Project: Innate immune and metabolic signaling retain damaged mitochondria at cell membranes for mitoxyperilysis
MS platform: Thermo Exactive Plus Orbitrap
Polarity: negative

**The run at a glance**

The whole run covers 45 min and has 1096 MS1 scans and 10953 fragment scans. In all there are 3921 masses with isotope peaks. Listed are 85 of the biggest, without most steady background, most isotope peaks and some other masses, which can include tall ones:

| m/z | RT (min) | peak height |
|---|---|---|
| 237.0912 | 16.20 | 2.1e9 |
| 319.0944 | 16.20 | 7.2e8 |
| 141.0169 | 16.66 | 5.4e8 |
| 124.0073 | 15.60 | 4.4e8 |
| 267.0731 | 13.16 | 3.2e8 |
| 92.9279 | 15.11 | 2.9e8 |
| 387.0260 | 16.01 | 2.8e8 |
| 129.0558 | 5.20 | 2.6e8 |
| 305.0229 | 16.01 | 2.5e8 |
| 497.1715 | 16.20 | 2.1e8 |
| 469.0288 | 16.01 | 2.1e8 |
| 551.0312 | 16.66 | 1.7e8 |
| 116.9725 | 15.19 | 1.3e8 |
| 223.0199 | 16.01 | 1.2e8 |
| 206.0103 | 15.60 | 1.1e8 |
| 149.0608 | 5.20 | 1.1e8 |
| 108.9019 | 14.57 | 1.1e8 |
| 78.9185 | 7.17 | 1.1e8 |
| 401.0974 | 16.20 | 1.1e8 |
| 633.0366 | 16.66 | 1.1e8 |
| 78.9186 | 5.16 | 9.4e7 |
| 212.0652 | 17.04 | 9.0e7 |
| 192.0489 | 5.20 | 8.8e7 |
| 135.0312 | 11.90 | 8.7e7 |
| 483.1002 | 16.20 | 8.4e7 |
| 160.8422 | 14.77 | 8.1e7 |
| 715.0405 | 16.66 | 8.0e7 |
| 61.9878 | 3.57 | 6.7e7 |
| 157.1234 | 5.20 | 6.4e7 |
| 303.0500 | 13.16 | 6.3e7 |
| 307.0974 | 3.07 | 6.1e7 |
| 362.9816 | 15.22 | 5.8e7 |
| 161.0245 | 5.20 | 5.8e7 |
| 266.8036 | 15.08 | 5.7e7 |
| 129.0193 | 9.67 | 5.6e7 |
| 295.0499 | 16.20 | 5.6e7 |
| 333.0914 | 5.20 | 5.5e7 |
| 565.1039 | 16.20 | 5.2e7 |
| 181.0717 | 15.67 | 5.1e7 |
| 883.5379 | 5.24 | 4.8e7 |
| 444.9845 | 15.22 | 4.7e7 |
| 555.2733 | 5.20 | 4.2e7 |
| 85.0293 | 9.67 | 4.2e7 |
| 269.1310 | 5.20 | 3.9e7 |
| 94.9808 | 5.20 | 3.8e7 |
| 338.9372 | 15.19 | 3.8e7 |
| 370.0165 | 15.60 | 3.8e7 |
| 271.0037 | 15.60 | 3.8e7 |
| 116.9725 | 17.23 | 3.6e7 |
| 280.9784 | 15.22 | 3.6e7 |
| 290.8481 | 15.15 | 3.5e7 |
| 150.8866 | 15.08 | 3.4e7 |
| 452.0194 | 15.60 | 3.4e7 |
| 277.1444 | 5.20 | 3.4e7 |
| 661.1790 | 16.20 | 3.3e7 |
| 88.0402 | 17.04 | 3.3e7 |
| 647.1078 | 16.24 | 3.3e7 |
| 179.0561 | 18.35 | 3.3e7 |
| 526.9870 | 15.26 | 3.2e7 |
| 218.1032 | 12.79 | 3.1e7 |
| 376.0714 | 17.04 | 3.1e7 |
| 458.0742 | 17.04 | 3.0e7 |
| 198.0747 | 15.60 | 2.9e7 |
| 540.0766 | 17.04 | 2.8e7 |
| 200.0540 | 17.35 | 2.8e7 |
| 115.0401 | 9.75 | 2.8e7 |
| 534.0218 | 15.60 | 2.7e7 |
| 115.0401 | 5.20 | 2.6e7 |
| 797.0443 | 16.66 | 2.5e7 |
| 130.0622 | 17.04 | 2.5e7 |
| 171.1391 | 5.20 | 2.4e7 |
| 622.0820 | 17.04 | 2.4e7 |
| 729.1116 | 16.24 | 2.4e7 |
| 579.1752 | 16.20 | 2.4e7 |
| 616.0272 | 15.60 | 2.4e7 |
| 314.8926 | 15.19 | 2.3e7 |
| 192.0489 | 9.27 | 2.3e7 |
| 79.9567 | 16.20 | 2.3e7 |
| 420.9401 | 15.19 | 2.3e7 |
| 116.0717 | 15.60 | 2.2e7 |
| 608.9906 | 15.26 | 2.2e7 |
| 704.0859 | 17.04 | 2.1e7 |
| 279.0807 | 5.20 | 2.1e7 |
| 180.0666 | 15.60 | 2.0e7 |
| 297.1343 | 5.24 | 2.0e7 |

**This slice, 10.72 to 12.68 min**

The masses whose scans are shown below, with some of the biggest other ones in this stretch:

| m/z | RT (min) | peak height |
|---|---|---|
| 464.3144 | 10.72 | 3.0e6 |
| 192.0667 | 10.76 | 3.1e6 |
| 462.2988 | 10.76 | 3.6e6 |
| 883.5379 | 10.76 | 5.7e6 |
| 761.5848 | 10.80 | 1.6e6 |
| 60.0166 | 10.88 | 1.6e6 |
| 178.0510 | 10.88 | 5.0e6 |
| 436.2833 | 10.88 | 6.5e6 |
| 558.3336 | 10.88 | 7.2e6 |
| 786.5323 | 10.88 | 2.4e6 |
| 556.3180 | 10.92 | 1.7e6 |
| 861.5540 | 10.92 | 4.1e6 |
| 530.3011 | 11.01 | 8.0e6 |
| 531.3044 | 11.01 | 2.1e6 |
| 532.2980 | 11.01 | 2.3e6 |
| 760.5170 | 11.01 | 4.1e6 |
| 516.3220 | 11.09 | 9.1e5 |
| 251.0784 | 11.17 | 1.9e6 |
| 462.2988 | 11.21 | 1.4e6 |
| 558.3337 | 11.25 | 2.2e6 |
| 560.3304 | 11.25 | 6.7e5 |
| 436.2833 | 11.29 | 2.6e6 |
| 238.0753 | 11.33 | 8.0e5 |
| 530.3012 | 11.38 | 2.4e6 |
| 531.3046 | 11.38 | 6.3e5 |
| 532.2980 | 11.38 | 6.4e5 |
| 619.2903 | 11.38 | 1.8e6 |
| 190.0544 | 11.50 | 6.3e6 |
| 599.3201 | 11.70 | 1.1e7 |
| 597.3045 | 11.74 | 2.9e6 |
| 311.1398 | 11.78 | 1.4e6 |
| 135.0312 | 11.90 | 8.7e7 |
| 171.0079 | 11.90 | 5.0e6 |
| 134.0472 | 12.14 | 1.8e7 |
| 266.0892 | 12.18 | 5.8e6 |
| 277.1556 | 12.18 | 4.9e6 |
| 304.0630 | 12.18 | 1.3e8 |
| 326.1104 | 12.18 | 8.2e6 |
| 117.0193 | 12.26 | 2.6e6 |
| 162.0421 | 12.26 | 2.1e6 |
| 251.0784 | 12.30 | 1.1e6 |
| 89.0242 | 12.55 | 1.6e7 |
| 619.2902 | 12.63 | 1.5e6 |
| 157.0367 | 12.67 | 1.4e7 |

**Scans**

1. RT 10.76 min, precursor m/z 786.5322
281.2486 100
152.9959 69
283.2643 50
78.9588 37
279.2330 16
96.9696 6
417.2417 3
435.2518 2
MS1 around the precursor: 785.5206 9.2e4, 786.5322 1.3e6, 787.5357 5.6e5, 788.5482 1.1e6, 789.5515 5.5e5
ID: Ion C42H77NO10P-, likely [M-H]- of C42H78NO10P; structure open. Likely class: Glycerophospholipids.
Peak assignments:
283.2643 = C18H35O2-
281.2486 = C18H33O2-
279.2330 = C18H31O2-
152.9959 = C3H6O5P-
96.9696 = H2O4P-
78.9588 = O3P-

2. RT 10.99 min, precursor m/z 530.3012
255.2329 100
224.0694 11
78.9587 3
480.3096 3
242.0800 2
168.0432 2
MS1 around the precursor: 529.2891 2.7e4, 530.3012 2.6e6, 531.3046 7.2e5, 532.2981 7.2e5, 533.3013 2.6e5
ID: Likely the lipid LPC 16:0 (C24H50NO7P, [M+Cl]-).
Peak assignments:
255.2329 = C16H31O2-

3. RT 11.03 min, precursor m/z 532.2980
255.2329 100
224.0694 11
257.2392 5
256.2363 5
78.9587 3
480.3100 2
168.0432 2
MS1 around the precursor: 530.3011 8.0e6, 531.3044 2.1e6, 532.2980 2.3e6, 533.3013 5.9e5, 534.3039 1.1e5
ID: Tentatively the lipid LPC 16:0 (C24H50NO7P, [M+Cl]-). The selected precursor is its M+2 isotope peak.

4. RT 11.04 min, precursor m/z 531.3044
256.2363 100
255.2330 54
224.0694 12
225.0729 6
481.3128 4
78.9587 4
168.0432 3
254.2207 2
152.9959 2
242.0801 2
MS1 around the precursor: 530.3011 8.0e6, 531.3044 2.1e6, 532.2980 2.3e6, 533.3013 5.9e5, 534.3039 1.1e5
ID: The ion is C24H50ClNO7P-. The selected precursor is its M+1 isotope peak.

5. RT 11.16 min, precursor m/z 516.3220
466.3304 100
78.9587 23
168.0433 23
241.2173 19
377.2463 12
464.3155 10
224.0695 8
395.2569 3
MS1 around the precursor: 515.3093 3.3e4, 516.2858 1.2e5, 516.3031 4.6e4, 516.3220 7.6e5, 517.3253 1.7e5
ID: Likely the lipid LPC O-16:0 (C24H52NO6P, [M+Cl]-).
Peak assignments:
241.2173 = C15H29O2-

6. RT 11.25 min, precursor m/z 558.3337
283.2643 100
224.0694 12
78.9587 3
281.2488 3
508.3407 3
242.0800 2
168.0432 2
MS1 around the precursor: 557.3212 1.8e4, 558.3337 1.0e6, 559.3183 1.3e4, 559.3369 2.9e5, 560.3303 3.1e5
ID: Likely the lipid LPC 18:0 (C26H54NO7P, [M+Cl]-).
Peak assignments:
283.2643 = C18H35O2-

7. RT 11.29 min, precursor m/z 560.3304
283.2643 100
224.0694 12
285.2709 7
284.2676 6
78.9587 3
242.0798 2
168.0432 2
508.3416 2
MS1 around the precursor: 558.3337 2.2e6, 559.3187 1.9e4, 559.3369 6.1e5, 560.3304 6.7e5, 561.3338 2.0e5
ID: Ion formula probably C26H54ClNO7P-. The selected precursor is its M+2 isotope peak.

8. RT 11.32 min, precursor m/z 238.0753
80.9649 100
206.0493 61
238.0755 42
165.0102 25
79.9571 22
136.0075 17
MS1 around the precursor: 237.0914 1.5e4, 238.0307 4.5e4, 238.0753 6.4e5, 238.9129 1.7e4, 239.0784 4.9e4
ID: Ion C8H16NO5S-, likely [M-H]- of C8H17NO5S; structure open.
Peak assignments:
238.0755 = C8H16NO5S- precursor
206.0493 = C7H12NO4S- (CH4O lost)
136.0075 = C3H6NO3S-
80.9649 = HO3S-

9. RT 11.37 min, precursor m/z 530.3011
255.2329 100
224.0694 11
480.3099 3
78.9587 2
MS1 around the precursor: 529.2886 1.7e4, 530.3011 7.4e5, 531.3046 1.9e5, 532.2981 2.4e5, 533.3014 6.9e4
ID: Likely the lipid LPC 16:0 (C24H50NO7P, [M+Cl]-).
Peak assignments:
255.2329 = C16H31O2-

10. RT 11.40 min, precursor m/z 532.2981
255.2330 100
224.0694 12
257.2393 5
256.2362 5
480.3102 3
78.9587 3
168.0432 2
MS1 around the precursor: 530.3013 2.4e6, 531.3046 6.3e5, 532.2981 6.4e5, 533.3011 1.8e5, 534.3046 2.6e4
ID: Ion formula probably C24H50ClNO7P-. The selected precursor is its M+2 isotope peak.

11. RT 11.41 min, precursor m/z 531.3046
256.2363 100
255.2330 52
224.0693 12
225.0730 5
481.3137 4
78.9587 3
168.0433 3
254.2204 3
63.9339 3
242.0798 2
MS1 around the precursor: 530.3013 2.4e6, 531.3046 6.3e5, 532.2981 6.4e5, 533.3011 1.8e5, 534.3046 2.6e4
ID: The ion is C24H50ClNO7P-. The selected precursor is its M+1 isotope peak.

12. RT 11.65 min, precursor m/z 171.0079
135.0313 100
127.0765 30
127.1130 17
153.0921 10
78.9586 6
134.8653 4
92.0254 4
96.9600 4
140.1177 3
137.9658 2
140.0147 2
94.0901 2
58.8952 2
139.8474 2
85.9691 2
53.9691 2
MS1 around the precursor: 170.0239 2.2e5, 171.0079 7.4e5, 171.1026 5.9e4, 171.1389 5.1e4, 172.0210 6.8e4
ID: The ion is C5H4ClN4O-.
Possible structures for C5H4N4O [M+Cl]- (probability):
Hypoxanthine, Oc1ncnc2nc[nH]c12: 0.18
Allopurinol, Oc1ncnc2n[nH]cc12: 0.09
2-Hydroxypurine, O=c1ncc2[nH]cnc2[nH]1: 0.03
other: 0.70
Peak assignments:
135.0313 = C5H3N4O- (HCl lost)

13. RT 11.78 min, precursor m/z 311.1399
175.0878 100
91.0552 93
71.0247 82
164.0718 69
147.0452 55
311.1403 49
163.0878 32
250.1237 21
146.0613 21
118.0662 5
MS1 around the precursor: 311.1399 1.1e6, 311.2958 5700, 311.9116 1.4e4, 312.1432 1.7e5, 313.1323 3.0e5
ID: Phe-Phe, NC(Cc1ccccc1)C(=O)NC(Cc1ccccc1)C(=O)O or a close isomer (C18H20N2O3, [M-H]-).
Peak assignments:
311.1403 = C18H19N2O3- precursor
250.1237 = C17H16NO- (CH3NO2 lost)
175.0878 = C10H11N2O-
164.0718 = C9H10NO2-
163.0878 = C9H11N2O-
147.0452 = C9H7O2-
146.0613 = C9H8NO-
118.0662 = C8H8N-
91.0552 = C7H7-
71.0247 = C2H3N2O-

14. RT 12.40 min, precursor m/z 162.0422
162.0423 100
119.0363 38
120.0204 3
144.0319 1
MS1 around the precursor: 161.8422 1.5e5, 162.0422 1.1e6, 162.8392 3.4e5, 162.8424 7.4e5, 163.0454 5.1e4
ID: [M-H]- of C6H5N5O; probably Pterin, Nc1nc(O)c2nccnc2n1 or a near isomer.
Possible structures for C6H5N5O [M-H]- (probability):
Pterin, Nc1nc(O)c2nccnc2n1: 0.32
other: 0.68
Peak assignments:
162.0423 = C6H4N5O- precursor
119.0363 = C5H3N4- (HNCO lost)

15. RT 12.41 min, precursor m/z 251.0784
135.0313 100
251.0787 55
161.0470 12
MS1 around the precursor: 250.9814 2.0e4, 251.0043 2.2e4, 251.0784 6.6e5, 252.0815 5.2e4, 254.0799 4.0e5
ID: Likely Deoxyinosine, O=c1[nH]cnc2c1ncn2C1CC(O)C(CO)O1 (C10H12N4O4, [M-H]-). Likely class: Purine nucleosides.
Possible structures for C10H12N4O4 [M-H]- (probability):
Deoxyinosine, O=c1[nH]cnc2c1ncn2C1CC(O)C(CO)O1: 0.75
other: 0.25
Peak assignments:
251.0787 = C10H11N4O4- precursor
161.0470 = C7H5N4O- (C3H6O3 lost)
135.0313 = C5H3N4O- from *n1cnc2c(=O)[nH]cnc21

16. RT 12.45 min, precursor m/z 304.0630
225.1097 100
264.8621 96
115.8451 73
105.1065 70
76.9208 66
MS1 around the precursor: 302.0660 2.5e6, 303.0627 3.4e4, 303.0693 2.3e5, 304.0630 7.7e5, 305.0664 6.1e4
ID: Ion formula probably C10H13ClN5O4-. The selected precursor is its M+2 isotope peak.

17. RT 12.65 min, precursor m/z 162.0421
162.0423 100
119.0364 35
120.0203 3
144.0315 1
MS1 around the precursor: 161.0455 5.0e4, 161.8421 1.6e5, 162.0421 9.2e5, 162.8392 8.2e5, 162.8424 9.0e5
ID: [M-H]- of C6H5N5O; probably Pterin, Nc1nc(O)c2nccnc2n1 or a near isomer.
Possible structures for C6H5N5O [M-H]- (probability):
Pterin, Nc1nc(O)c2nccnc2n1: 0.32
other: 0.68
Peak assignments:
162.0423 = C6H4N5O- precursor
119.0364 = C5H3N4- (HNCO lost)

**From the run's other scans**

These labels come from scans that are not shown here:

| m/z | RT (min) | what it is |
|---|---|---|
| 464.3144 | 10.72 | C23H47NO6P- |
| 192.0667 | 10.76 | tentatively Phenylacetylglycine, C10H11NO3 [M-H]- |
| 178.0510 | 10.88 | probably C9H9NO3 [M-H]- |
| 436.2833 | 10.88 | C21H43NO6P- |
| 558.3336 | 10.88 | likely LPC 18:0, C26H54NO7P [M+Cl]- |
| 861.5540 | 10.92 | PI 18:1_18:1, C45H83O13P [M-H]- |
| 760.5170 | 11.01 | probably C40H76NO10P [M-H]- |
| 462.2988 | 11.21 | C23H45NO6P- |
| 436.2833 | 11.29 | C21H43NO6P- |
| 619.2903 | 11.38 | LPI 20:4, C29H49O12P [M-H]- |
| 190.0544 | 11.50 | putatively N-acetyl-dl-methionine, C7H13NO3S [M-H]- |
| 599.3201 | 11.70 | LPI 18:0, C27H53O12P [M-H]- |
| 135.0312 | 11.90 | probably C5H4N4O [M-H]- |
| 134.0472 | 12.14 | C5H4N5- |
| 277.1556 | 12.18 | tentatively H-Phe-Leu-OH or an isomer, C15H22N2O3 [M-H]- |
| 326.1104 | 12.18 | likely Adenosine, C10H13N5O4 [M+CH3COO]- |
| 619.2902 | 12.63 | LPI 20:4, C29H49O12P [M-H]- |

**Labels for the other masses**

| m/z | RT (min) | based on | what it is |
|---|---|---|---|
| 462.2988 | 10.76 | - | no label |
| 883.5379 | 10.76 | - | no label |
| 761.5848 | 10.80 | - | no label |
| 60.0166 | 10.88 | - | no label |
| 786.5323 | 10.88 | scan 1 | probably C42H78NO10P [M-H]- |
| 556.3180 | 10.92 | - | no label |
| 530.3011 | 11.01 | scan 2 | likely LPC 16:0, C24H50NO7P [M+Cl]- |
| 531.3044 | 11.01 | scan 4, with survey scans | probably an isotope peak of 530.3011 |
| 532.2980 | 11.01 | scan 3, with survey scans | probably an isotope peak of 530.3011 |
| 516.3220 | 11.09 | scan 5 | likely LPC O-16:0, C24H52NO6P [M+Cl]- |
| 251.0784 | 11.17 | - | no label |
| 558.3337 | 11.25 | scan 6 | likely LPC 18:0, C26H54NO7P [M+Cl]- |
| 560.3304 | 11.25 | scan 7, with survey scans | probably an isotope peak of 558.3337 |
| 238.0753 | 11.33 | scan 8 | probably C8H17NO5S [M-H]- |
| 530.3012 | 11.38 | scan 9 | likely LPC 16:0, C24H50NO7P [M+Cl]- |
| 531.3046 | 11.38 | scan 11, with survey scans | probably an isotope peak of 530.3012 |
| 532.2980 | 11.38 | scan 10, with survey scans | probably an isotope peak of 530.3012 |
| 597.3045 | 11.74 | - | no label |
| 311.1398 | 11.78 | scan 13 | Phe-Phe or an isomer, C18H20N2O3 [M-H]- |
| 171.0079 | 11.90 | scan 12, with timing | probably [M+Cl]- of the molecule that gives 135.0312 (C5H4N4O) |
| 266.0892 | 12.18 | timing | probably [M-H]- of the molecule that gives 326.1104 (likely Adenosine) |
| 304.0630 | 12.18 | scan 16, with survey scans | probably an isotope peak of 302.0660 |
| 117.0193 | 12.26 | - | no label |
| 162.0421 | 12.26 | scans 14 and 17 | likely Pterin or an isomer, C6H5N5O [M-H]- |
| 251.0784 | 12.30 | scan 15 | likely Deoxyinosine, C10H12N4O4 [M-H]- |
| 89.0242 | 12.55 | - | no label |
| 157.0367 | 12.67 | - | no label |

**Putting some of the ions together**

- At 11.90 min, 2 masses probably come from one molecule, C5H4N4O: 135.0312 [M-H]- and 171.0079 [M+Cl]-.
- At 12.18 min, 2 masses probably come from one molecule, likely Adenosine (C10H13N5O4): 326.1104 [M+CH3COO]- and 266.0892 [M-H]-.